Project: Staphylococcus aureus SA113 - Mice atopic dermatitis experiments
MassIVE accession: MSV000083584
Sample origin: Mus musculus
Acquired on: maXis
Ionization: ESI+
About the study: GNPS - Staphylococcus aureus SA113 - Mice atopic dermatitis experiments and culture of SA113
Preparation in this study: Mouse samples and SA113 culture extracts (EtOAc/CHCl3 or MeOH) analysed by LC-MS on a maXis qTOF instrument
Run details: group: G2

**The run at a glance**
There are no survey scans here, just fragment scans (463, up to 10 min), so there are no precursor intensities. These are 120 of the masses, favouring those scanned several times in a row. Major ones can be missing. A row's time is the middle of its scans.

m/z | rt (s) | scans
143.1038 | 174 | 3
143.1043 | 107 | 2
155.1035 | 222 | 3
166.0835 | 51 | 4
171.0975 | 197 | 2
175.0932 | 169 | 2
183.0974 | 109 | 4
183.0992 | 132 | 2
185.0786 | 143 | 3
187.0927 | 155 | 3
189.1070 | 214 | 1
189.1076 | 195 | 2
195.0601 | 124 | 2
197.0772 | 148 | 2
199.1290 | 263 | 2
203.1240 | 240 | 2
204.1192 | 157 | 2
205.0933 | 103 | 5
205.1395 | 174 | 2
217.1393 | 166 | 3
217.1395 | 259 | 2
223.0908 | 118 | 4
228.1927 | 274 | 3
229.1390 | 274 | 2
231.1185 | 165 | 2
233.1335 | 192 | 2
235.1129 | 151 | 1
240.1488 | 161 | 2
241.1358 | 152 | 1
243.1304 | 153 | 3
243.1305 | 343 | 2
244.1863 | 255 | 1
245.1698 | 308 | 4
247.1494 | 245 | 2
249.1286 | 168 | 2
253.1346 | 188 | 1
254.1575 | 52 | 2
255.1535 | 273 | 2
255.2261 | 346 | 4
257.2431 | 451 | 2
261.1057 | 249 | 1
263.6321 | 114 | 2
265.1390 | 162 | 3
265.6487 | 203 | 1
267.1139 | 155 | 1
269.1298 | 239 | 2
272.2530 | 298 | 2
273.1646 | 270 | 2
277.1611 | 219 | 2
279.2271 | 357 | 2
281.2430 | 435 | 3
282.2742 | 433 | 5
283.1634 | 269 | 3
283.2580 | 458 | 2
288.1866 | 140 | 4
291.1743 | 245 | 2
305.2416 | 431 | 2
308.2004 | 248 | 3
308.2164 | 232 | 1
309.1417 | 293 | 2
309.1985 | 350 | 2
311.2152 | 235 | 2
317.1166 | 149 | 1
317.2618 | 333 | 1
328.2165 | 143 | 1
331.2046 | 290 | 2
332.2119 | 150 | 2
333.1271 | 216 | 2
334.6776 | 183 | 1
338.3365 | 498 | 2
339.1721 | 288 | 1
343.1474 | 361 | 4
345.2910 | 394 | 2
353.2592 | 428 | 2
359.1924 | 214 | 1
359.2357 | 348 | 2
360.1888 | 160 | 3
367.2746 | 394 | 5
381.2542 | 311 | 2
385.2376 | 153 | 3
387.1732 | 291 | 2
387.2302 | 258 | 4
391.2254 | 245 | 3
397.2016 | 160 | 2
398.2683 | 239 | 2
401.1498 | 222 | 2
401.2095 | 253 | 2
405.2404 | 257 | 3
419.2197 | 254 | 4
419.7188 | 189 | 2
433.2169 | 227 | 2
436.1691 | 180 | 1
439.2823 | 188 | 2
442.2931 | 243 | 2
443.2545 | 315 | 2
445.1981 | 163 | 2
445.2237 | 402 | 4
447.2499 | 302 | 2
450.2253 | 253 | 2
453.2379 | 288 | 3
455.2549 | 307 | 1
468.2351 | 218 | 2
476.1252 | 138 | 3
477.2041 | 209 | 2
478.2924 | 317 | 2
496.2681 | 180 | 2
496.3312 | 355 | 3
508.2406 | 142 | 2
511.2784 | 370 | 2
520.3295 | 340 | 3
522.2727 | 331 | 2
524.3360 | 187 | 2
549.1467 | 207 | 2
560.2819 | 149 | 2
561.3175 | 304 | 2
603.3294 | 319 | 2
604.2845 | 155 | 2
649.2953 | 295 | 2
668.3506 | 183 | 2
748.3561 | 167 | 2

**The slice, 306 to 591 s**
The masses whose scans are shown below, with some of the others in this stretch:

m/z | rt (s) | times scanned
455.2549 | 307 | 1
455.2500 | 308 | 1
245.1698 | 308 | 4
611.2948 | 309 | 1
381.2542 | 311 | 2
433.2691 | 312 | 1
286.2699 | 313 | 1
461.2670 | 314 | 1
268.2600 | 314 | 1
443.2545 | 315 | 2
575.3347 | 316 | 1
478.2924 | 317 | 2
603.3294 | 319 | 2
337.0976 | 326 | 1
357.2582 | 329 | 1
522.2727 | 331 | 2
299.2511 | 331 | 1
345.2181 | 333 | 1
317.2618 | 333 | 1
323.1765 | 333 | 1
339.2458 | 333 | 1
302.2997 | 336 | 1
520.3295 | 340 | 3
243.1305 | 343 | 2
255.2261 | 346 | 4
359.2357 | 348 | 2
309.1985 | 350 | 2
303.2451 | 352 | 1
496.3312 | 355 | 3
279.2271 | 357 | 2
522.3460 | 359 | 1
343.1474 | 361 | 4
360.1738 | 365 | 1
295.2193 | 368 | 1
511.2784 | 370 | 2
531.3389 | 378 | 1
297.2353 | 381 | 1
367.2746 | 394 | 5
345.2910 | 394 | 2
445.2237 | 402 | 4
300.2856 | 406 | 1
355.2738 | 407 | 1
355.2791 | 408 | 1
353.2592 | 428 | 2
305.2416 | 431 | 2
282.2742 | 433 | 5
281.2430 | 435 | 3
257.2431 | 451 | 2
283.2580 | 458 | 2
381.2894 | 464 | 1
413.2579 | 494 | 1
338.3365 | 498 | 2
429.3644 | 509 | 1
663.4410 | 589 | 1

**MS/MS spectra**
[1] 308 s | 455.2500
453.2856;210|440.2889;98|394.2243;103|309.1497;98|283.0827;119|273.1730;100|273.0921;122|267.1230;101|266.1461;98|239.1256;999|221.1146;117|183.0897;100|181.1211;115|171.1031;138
Likely Cc1c(Cc2ccccc2)nnc(N2CCN(c3cnc(C(C)(C)O)cn3)C(C)C2)c1C (C25H32N6O, [M+Na]+). Another ion of the same compound would help confirm this. Estimated probability 0.76.
Fragment ions:
- m/z 181.1211 C7H13N6+
- m/z 183.0897 C10H12N2Na+
- m/z 239.1256 C12H16N4Na+
- m/z 273.1730 C15H21N4O+
- m/z 283.0827 C17H12N2NaO+

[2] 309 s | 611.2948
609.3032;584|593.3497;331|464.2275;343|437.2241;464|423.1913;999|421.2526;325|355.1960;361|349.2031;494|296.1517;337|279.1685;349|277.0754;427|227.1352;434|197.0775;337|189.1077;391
Best ion formula, uncertain: C29H48NaO12+.
Fragment ions:
- m/z 197.0775 C8H14NaO4+
- m/z 277.0754 C7H17O11+
- m/z 349.2031 C20H29O5+
- m/z 355.1960 C15H31O9+
- m/z 423.1913 C18H31O11+

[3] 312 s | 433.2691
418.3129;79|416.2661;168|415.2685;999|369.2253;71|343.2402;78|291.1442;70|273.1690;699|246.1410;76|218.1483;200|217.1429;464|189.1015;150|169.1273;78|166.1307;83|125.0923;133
Appears at about the same time as scan 1, and the two masses fit one molecule, C25H32N6O, as [M+Na]+ there and [M+H]+ here. So this ion is probably C25H33N6O+.

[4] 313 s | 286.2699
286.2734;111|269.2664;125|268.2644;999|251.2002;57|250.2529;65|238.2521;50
Formula candidates: C17H36NO2+ 0.11.

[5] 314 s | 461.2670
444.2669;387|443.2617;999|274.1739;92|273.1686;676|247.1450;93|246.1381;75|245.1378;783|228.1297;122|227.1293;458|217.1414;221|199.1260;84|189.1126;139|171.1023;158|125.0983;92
Likely formula C23H40O9 ([M+H]+, ion C23H41O9+). Estimated probability 0.72.
Fragment ions:
- m/z 171.1023 C9H15O3+
- m/z 189.1126 C9H17O4+
- m/z 227.1293 C12H19O4+
- m/z 245.1378 C12H21O5+
- m/z 273.1686 C14H25O5+
- m/z 443.2617 C23H39O8+ (loss of H2O)

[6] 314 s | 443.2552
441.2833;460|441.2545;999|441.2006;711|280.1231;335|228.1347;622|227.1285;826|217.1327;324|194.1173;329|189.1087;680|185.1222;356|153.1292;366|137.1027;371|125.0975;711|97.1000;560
Low-mass fragments fit 153.1292 C10H17O+, 97.1000 C7H13+.

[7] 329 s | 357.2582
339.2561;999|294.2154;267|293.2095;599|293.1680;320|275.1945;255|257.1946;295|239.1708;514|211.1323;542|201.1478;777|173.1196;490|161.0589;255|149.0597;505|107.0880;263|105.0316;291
Formula candidates: C20H37O5+ 0.09.

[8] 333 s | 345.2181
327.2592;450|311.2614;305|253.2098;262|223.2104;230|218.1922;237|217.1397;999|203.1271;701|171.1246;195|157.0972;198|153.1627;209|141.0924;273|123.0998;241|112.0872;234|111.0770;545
Low-mass fragments fit 153.1627 C11H21+.

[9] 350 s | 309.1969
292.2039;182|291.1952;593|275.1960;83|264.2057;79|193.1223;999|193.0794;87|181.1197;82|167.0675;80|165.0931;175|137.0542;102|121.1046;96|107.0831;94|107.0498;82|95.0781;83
Formula candidates: C13H29N2O6+ 0.23.

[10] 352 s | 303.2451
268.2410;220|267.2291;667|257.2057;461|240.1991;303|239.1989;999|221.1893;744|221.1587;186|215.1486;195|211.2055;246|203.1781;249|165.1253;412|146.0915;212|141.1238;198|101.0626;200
Neutral losses: C2H6O to 257.2057.

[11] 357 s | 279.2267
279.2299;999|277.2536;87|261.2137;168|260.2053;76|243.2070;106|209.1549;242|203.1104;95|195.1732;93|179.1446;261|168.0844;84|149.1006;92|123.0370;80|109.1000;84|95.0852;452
Formula candidates: C13H31N2O4+ 0.18. Neutral losses: 2 H2O to 243.2070.

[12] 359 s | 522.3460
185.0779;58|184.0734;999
Best ion formula, uncertain: C26H53NO7P+. Estimated probability 0.87. Class: Glycerophospholipids. A better scan would help confirm this.
Fragment ions:
- m/z 184.0734 C5H15NO4P+

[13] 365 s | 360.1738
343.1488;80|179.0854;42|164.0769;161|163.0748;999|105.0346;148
[M+NH4]+ of C20H22O5; best candidate, uncertain: Di(propylene glycol) dibenzoate, CC(COCC(C)OC(=O)c1ccccc1)OC(=O)c1ccccc1. Estimated probability 0.61. Class: Benzene and substituted derivatives.
Ranked candidates for C20H22O5 [M+NH4]+:
- Di(propylene glycol) dibenzoate, CC(COCC(C)OC(=O)c1ccccc1)OC(=O)c1ccccc1, p=0.61
- 2-(2-benzoyloxypropoxy)propyl benzoate, CC(COC(=O)c1ccccc1)OCC(C)OC(=O)c1ccccc1, p=0.14
- 2-(1-benzoyloxypropan-2-yloxy)propyl benzoate, CC(COC(=O)c1ccccc1)OC(C)COC(=O)c1ccccc1, p=0.06
- 3-(3-benzoyloxypropoxy)propyl benzoate, O=C(OCCCOCCCOC(=O)c1ccccc1)c1ccccc1, p=0.04
- something else, p=0.15
Fragment ions:
- m/z 105.0346 C7H5O+
- m/z 163.0748 C10H11O2+
- m/z 179.0854 C14H11+

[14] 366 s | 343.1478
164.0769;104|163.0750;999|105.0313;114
Elutes with scan 13, and together they fit one molecule, C20H22O5, as [M+NH4]+ there and [M+H]+ here. [M+H]+ of C20H22O5; best candidate, uncertain: Di(propylene glycol) dibenzoate, CC(COCC(C)OC(=O)c1ccccc1)OC(=O)c1ccccc1. Estimated probability 0.61. Class: Benzene and substituted derivatives.
Ranked candidates for C20H22O5 [M+H]+:
- Di(propylene glycol) dibenzoate, CC(COCC(C)OC(=O)c1ccccc1)OC(=O)c1ccccc1, p=0.61
- 2-(2-benzoyloxypropoxy)propyl benzoate, CC(COC(=O)c1ccccc1)OCC(C)OC(=O)c1ccccc1, p=0.11
- 3-(3-benzoyloxypropoxy)propyl benzoate, O=C(OCCCOCCCOC(=O)c1ccccc1)c1ccccc1, p=0.10
- 2-(1-benzoyloxypropan-2-yloxy)propyl benzoate, CC(COC(=O)c1ccccc1)OC(C)COC(=O)c1ccccc1, p=0.09
- something else, p=0.09
Fragment ions:
- m/z 163.0750 C10H11O2+

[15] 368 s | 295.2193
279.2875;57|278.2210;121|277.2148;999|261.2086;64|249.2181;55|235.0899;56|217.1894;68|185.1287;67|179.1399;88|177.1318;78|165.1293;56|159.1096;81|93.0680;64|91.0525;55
Not annotated.

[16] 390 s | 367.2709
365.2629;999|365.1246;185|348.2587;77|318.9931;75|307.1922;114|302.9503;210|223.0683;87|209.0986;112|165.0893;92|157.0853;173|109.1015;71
Formula candidates: C24H35N2O+ 0.30.

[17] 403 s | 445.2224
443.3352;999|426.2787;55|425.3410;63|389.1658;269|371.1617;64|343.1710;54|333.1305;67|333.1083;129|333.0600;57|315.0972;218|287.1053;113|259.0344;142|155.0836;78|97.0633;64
Neutral losses: C4H8 to 389.1658.

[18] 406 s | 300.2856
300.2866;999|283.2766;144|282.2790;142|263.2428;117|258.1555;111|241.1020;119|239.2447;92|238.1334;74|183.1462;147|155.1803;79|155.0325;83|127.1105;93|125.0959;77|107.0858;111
Neutral losses: H2O to 282.2790.

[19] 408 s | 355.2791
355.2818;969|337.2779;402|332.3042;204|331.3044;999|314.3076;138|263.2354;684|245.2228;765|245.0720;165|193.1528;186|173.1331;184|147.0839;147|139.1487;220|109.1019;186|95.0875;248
Best ion formula, uncertain: C21H39O4+. A better scan would help confirm this. Some main peaks are unassigned, so the spectrum may be mixed.

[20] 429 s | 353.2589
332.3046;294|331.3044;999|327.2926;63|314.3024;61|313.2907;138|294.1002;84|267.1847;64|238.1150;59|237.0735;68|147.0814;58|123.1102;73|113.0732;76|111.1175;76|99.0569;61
Low-mass fragments fit 111.1175 C8H15+, 99.0569 C4H7N2O+.

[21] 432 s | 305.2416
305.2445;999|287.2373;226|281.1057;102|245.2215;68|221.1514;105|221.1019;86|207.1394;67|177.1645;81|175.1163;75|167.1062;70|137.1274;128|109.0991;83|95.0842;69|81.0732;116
Best ion formula, uncertain: C18H34NaO2+. Another ion of the same compound would help confirm this.

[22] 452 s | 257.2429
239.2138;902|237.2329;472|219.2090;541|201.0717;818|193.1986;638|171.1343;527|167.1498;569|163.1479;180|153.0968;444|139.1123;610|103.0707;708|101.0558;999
Best ion formula, uncertain: C16H33O2+. A better scan would help confirm this.

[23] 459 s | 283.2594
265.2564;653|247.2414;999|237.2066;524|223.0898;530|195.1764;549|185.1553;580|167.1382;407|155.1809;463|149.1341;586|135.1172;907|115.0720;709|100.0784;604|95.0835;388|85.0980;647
Best ion formula, uncertain: C18H35O2+. A better scan would help confirm this.

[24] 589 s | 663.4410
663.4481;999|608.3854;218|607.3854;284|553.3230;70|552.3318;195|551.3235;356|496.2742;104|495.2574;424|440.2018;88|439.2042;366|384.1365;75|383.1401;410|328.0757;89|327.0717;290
Neutral losses: C4H8 to 607.3854.

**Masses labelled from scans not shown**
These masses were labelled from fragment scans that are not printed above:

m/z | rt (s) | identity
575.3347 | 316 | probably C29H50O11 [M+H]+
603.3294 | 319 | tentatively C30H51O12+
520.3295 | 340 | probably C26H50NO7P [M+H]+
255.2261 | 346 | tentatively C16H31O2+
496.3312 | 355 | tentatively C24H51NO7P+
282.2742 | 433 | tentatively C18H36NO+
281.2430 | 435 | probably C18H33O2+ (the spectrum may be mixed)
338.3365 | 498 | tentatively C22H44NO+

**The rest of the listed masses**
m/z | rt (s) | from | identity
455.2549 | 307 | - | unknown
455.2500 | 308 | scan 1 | likely Cc1c(Cc2ccccc2)nnc(N2CCN(c3cnc(C(C)(C)O)cn3)C(C)C2)c1C, C25H32N6O [M+Na]+
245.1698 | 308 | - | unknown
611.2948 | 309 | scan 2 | tentatively C29H48NaO12+
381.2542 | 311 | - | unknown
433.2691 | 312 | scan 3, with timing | probably [M+H]+ of the molecule that gives 455.2500 (C25H32N6O)
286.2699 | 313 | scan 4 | unknown
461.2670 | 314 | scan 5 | probably C23H40O9 [M+H]+
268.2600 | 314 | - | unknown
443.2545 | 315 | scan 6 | unknown
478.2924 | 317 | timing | probably [M+NH4]+ of the molecule that gives 461.2670 (C23H40O9)
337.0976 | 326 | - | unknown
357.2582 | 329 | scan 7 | unknown
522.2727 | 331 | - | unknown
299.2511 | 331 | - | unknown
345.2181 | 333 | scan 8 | unknown
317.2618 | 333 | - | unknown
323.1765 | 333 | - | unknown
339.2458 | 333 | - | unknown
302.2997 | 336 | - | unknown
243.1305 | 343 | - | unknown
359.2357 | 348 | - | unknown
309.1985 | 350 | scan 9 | unknown
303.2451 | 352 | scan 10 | unknown
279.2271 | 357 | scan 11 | unknown
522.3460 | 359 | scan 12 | tentatively C26H53NO7P+
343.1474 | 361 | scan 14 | tentatively Di(propylene glycol) dibenzoate, C20H22O5 [M+H]+, usually a lab contaminant
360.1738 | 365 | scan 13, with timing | probably [M+NH4]+ of the molecule that gives 343.1474 (tentatively Di(propylene glycol) dibenzoate), usually a lab contaminant
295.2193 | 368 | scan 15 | unknown
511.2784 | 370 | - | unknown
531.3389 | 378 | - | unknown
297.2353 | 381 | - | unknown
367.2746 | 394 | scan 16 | unknown
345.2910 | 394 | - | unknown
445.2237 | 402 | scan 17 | unknown
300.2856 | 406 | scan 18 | unknown
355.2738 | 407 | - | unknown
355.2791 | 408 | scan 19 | tentatively C21H39O4+ (the spectrum may be mixed)
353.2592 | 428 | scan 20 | unknown
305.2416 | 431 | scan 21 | tentatively C18H34NaO2+
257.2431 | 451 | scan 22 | tentatively C16H33O2+
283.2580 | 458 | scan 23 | tentatively C18H35O2+
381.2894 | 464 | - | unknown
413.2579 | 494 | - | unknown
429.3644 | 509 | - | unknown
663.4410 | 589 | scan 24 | unknown

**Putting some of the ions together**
- At 308 s, 2 masses probably come from one molecule, likely Cc1c(Cc2ccccc2)nnc(N2CCN(c3cnc(C(C)(C)O)cn3)C(C)C2)c1C (C25H32N6O): 455.2500 [M+Na]+ and 433.2691 [M+H]+.
- At 314 s, 2 masses probably come from one molecule, C23H40O9: 461.2670 [M+H]+ and 478.2924 [M+NH4]+.
- At 361 s, 2 masses probably come from one molecule, tentatively Di(propylene glycol) dibenzoate (C20H22O5), usually a lab contaminant: 343.1474 [M+H]+ and 360.1738 [M+NH4]+.